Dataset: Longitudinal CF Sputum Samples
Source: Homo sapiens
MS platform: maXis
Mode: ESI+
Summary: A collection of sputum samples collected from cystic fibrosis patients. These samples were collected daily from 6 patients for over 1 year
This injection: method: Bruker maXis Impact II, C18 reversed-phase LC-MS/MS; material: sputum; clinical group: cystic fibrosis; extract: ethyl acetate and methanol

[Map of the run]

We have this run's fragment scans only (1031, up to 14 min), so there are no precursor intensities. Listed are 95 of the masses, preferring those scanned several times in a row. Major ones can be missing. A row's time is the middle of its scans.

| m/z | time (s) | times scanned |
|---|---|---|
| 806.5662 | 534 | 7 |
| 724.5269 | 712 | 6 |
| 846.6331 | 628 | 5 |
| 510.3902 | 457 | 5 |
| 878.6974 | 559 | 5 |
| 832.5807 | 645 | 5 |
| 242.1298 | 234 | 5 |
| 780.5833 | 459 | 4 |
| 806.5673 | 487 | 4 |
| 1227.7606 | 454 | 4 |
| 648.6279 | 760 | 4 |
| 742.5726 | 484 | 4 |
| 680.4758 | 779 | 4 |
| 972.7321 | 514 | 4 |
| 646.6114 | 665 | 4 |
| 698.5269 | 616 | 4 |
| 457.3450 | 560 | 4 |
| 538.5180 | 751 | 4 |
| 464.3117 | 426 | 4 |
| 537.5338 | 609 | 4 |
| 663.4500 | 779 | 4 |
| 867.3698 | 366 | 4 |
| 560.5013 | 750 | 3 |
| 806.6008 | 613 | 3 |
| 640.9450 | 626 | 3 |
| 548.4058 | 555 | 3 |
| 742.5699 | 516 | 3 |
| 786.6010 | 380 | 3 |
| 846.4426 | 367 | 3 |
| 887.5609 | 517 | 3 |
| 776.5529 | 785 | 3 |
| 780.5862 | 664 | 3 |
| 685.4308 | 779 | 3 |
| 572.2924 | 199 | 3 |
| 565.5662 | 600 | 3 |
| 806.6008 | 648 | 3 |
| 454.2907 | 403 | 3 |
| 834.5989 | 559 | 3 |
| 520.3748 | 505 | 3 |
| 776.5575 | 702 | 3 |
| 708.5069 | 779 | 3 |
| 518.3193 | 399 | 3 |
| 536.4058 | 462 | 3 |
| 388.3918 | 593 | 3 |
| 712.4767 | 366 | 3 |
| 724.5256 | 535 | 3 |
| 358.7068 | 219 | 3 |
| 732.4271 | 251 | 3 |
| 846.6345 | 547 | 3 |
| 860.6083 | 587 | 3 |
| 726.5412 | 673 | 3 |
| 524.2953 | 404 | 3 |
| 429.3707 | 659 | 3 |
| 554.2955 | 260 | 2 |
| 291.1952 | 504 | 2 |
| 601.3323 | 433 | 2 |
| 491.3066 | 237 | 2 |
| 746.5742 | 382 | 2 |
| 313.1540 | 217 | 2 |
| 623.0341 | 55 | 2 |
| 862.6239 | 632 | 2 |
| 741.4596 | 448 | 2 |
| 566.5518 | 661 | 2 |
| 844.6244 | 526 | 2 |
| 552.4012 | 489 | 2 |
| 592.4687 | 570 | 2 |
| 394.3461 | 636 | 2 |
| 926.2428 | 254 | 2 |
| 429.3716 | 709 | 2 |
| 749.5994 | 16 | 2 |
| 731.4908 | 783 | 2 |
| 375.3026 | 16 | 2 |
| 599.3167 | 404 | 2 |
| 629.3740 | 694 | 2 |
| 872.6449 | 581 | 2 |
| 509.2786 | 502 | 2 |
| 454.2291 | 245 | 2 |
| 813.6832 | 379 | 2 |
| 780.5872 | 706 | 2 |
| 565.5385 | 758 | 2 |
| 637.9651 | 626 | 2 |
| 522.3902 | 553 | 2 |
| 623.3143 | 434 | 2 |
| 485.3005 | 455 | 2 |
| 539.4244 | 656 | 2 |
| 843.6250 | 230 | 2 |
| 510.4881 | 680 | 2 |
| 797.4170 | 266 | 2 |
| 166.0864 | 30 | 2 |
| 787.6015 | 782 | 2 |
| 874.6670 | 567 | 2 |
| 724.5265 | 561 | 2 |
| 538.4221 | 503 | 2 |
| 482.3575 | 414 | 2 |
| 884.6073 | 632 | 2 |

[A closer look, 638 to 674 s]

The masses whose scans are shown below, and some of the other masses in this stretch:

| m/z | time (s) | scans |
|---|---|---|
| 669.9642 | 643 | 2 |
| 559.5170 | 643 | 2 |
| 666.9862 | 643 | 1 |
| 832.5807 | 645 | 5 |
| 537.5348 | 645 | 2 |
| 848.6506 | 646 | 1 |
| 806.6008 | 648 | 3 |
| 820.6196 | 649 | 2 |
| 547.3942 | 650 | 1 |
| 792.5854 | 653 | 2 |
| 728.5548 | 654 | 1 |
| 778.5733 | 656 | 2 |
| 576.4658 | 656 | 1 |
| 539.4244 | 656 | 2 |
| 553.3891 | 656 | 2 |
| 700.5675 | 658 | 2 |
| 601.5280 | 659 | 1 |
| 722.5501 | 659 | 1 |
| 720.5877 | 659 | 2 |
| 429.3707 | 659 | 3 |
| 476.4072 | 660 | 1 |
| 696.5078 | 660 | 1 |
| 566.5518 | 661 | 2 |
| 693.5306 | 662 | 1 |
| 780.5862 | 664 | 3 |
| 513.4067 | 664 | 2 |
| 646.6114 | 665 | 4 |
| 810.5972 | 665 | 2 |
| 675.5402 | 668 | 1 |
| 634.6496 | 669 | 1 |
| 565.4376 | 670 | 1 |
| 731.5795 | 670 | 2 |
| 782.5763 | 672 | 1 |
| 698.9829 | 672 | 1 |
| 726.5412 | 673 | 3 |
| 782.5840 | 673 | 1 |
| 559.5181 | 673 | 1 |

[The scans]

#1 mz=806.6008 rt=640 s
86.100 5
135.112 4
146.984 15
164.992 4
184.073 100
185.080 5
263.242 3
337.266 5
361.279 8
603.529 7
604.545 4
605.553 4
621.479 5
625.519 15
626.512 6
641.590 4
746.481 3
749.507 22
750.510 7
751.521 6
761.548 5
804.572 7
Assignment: Tentative composition C47H85NO7P+. A better scan would help confirm this.
Peak formulas, by exact mass: 146.984: C4H4O4P+ | 185.080: C9H13O4+ | 761.548: C45H78O7P+ (C2H7N lost)

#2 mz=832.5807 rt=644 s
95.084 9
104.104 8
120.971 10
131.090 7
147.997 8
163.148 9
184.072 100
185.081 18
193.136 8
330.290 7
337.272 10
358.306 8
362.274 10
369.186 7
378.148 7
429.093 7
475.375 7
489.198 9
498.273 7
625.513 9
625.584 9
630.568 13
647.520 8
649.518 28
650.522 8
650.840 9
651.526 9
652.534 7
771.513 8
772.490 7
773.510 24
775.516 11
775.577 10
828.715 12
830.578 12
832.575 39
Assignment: Likely formula C48H82NO8P ([M+H]+, ion C48H83NO8P+).
Peak formulas, by exact mass: 163.148: C12H19+ | 185.081: C9H13O4+ | 337.272: C21H37O3+ | 369.186: C26H25O2+ | 475.375: C30H51O4+ | 652.534: C42H70NO4+ (C6H13O4P lost) | 773.510: C45H74O8P+ (C3H9N lost) | 775.516: C44H74NO8P+•

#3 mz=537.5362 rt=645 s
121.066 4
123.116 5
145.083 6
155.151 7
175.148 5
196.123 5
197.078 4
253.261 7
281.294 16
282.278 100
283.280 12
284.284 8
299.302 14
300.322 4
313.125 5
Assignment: Tentatively N-[2-(hexadecanoylamino)ethyl]hexadecanamide, CCCCCCCCCCCCCCCC(=O)NCCNC(=O)CCCCCCCCCCCCCCC or a related isomer (C34H68N2O2, [M+H]+). Likely class: Fatty Acyls.
Peak formulas, by exact mass: 123.116: C9H15+ | 175.148: C13H19+ | 281.294: C18H37N2+ | 282.278: C18H36NO+

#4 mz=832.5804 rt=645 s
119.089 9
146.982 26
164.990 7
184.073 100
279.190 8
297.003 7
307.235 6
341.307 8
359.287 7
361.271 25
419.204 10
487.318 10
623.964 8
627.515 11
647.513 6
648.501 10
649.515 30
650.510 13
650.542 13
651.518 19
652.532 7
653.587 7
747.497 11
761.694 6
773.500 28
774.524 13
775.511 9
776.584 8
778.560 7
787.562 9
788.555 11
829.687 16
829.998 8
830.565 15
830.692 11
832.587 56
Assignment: Likely formula C48H82NO8P ([M+H]+, ion C48H83NO8P+). Likely class: Glycerophospholipids.
Peak formulas, by exact mass: 341.307: C21H41O3+ | 487.318: C26H48O6P+ | 653.587: C44H77O3+ (C4H6NO5P lost) | 747.497: C43H72O8P+ (C5H11N lost) | 774.524: C45H75O8P+• | 787.562: C47H80O7P+ (CH3NO lost) | 788.555: C46H79NO7P+ (C2H4O lost) | 832.587: precursor

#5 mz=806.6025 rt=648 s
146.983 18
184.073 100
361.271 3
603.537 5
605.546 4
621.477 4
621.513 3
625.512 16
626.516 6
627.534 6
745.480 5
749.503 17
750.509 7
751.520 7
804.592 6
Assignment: Tentative composition C47H85NO7P+.
Peak formulas, by exact mass: 603.537: C39H71O4+ | 627.534: C41H71O4+ (C6H14NO3P lost)

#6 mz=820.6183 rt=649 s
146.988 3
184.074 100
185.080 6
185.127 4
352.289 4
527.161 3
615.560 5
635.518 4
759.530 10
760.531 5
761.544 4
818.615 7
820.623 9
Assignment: Likely formula C48H86NO7P ([M+H]+, ion C48H87NO7P+). Likely class: Glycerophospholipids. A better scan would help confirm this.
Peak formulas, by exact mass: 185.080: C9H13O4+ | 820.623: precursor

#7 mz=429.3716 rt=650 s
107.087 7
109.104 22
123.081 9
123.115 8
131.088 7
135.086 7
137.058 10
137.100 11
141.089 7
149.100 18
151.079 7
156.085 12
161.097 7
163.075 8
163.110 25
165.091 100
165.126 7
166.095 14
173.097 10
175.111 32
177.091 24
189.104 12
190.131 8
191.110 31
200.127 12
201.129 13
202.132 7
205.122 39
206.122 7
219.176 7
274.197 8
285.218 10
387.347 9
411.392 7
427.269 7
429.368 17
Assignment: Composition C29H49O2+; not identified further.
Peak formulas, by exact mass: 107.087: C8H11+ | 123.081: C8H11O+ | 161.097: C11H13O+ | 163.075: C10H11O2+ | 165.091: C10H13O2+ | 173.097: C12H13O+ | 175.111: C12H15O+ | 177.091: C11H13O2+ | 201.129: C14H17O+ | 205.122: C13H17O2+ | 219.176: C15H23O+ | 429.368: precursor

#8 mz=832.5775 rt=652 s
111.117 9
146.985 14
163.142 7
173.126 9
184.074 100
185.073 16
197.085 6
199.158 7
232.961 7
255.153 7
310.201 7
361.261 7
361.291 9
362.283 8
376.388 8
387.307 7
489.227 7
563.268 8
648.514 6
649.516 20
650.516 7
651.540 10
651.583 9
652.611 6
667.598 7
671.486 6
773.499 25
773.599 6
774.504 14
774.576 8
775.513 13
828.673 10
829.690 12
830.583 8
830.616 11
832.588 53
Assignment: Likely the lipid PC 40:7 (C48H82NO8P, [M+H]+). A better scan would help confirm this.
Peak formulas, by exact mass: 111.117: C8H15+ | 146.985: C4H4O4P+ | 310.201: C17H28NO4+ | 361.291: C27H37+ | 387.307: C29H39+ | 774.504: C44H73NO8P+ (C4H10 lost) | 774.576: C46H81NO6P+ (C2H2O2 lost) | 775.513: C44H74NO8P+•

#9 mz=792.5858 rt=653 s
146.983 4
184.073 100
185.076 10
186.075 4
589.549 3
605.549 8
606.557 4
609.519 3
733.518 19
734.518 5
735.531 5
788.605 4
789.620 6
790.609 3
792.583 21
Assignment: A weak lead: PC O-38:6, C46H82NO7P, [M+H]+. A better scan would help confirm this.
Peak formulas, by exact mass: 605.549: C39H73O4+ (C7H10NO3P lost) | 733.518: C43H74O7P+ (C3H9N lost) | 735.531: C43H76O7P+ (C3H7N lost) | 792.583: precursor

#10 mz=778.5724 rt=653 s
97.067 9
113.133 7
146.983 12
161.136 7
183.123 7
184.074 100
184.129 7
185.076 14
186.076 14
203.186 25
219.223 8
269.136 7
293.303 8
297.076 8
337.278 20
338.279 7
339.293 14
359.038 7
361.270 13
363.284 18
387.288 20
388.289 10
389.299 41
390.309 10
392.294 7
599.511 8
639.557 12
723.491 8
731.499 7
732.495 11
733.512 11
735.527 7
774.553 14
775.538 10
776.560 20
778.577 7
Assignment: Tentative composition C45H81NO7P+. Likely class: Glycerophospholipids.
Peak formulas, by exact mass: 113.133: C8H17+ | 337.278: C24H35N+• | 339.293: C24H37N+• | 387.288: C25H39O3+ | 733.512: C43H74O7P+ (C2H7N lost) | 778.577: precursor

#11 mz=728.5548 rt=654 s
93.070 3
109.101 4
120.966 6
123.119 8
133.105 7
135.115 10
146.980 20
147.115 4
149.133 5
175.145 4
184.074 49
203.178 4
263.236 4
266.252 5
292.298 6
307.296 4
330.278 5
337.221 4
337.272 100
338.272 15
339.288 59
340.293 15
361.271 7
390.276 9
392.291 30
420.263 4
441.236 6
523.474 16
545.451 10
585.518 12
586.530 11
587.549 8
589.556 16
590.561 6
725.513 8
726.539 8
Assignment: Composition C41H79NO7P+; not identified further. Likely class: Glycerophospholipids.
Peak formulas, by exact mass: 149.133: C11H17+ | 263.236: C18H31O+ | 292.298: C20H38N+ | 330.278: C22H36NO+ | 337.272: C21H37O3+ | 338.272: C20H36NO3+ | 339.288: C21H39O3+ | 390.276: C20H41NO4P+ | 392.291: C20H43NO4P+ | 523.474: C33H63O4+ | 586.530: C35H73NO3P+ (C6H6O4 lost) | 589.556: C39H73O3+ (C2H6NO4P lost)

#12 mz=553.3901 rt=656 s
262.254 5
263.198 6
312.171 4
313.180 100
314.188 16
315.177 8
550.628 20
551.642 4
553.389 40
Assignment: Tentative composition C30H58NaO5S+.
Structure candidates for C30H58O5S [M+Na]+, most likely first: Didodecyl 3,3'-sulphinylbispropionate, CCCCCCCCCCCCOC(=O)CC[S+]([O-])CCC(=O)OCCCCCCCCCCCC 0.37 | other 0.63
Peak formulas, by exact mass: 263.198: C15H28NaO2+ | 313.180: C15H30NaO3S+ | 553.389: precursor

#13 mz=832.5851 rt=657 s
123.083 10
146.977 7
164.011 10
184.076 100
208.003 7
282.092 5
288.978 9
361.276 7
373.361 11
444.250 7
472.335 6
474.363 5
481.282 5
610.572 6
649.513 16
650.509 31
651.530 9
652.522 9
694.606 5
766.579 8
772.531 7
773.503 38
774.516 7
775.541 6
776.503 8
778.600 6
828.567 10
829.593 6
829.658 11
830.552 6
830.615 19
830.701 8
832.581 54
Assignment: Likely formula C48H82NO8P ([M+H]+, ion C48H83NO8P+). Likely class: Glycerophospholipids.
Peak formulas, by exact mass: 164.011: C4H7NO4P+ | 282.092: C20H12NO+ | 444.250: C22H39NO6P+ | 766.579: C44H81NO7P+ (C4H2O lost) | 772.531: C45H75NO7P+ (C3H8O lost) | 832.581: precursor

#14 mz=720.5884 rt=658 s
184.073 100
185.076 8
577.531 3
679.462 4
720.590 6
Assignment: [M+H]+ of PC O-32:0, C40H82NO7P (rule-based lipid annotation).

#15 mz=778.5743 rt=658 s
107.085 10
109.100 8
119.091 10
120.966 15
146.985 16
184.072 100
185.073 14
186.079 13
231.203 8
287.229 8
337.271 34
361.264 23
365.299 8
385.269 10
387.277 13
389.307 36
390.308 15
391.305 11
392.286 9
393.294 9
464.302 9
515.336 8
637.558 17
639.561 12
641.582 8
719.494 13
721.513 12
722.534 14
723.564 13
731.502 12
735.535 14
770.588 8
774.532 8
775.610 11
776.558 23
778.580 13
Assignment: Composition C45H81NO7P+; not identified further. A better scan would help confirm this.

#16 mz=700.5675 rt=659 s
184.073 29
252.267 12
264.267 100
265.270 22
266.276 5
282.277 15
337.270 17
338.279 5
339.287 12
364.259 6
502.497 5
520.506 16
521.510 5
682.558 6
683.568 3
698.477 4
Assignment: [M+H]+ of HexCer 18:1;O2/16:0, C40H77NO8 (rule-based lipid annotation).
Peak formulas, by exact mass: 252.267: C17H34N+ | 502.497: C34H64NO+ (C6H14O7 lost) | 520.506: C34H66NO2+ (C6H12O6 lost) | 682.558: C40H76NO7+ (H2O lost)

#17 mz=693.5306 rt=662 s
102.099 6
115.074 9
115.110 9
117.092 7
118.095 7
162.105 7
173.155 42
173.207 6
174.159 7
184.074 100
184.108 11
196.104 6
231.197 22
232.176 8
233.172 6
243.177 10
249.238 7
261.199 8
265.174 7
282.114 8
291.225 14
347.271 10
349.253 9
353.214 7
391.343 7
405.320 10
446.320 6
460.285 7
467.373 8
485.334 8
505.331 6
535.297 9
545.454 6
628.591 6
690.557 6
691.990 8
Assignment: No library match. No confident formula. Fragments with one fitting formula: 173.155 C10H21O2+, 117.092 C6H13O2+.

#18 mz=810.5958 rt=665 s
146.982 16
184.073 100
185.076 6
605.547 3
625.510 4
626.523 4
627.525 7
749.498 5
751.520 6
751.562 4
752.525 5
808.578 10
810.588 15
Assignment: Likely formula C46H84NO8P ([M+H]+, ion C46H85NO8P+). Likely class: Glycerophospholipids.
Peak formulas, by exact mass: 752.525: C42H75NO8P+ (C4H10 lost)

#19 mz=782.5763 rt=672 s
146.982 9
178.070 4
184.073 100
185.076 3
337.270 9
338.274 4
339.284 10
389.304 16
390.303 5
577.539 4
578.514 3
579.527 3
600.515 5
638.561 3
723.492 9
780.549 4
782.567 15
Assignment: A weak lead: SM 38:6;O3, C43H77N2O7P, [M+NH4]+.

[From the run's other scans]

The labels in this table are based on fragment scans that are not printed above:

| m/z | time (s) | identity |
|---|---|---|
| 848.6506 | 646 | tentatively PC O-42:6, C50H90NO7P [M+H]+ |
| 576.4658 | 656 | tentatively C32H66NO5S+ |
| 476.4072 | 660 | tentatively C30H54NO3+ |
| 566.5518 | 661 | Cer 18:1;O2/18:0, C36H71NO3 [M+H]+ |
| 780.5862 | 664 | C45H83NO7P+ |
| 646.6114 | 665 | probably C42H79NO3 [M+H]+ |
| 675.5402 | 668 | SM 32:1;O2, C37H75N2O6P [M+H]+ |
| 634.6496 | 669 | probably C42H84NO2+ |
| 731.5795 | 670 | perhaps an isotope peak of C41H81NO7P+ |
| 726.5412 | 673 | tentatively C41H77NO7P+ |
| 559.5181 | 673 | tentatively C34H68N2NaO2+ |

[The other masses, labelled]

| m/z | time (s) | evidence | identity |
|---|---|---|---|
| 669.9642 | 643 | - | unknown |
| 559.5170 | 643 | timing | probably [M+Na]+ of the molecule that gives 537.5348 (tentatively N-[2-(hexadecanoylamino)ethyl]hexadecanamide or an isomer), usually a lab contaminant |
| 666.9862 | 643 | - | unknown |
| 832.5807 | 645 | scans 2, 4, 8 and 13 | likely PC 40:7, C48H82NO8P [M+H]+ |
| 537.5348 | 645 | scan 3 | tentatively N-[2-(hexadecanoylamino)ethyl]hexadecanamide or an isomer, C34H68N2O2 [M+H]+, usually a lab contaminant |
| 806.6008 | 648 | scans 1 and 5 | tentatively C47H85NO7P+ |
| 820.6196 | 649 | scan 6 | probably C48H86NO7P [M+H]+ |
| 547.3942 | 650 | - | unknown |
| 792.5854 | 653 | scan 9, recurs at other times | tentatively PC O-38:6, C46H82NO7P [M+H]+ (perhaps background, or a peak's tail) |
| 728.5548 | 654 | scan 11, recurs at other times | C41H79NO7P+ (perhaps background, or a peak's tail) |
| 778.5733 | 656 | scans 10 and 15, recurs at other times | tentatively C45H81NO7P+ (perhaps background, or a peak's tail) |
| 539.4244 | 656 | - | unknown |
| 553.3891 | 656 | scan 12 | tentatively C30H58NaO5S+ |
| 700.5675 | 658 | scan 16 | HexCer 18:1;O2/16:0, C40H77NO8 [M+H]+ |
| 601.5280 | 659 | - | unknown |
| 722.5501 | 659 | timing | probably [M+Na]+ of the molecule that gives 700.5675 (HexCer 18:1;O2/16:0) |
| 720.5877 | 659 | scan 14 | PC O-32:0, C40H82NO7P [M+H]+ |
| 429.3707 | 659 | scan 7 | C29H49O2+ |
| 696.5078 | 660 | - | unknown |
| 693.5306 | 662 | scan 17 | unknown |
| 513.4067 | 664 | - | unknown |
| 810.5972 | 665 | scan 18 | probably C46H84NO8P [M+H]+ |
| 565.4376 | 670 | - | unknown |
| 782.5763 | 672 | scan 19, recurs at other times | tentatively SM 38:6;O3, C43H77N2O7P [M+NH4]+ (perhaps background, or a peak's tail) |
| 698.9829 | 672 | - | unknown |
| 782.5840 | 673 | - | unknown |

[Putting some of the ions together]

- At 645 s, 2 masses probably come from one molecule, tentatively N-[2-(hexadecanoylamino)ethyl]hexadecanamide or an isomer (C34H68N2O2), usually a lab contaminant: 537.5348 [M+H]+ and 559.5170 [M+Na]+.
- At 658 s, 2 masses probably come from one molecule, HexCer 18:1;O2/16:0 (C40H77NO8): 700.5675 [M+H]+ and 722.5501 [M+Na]+.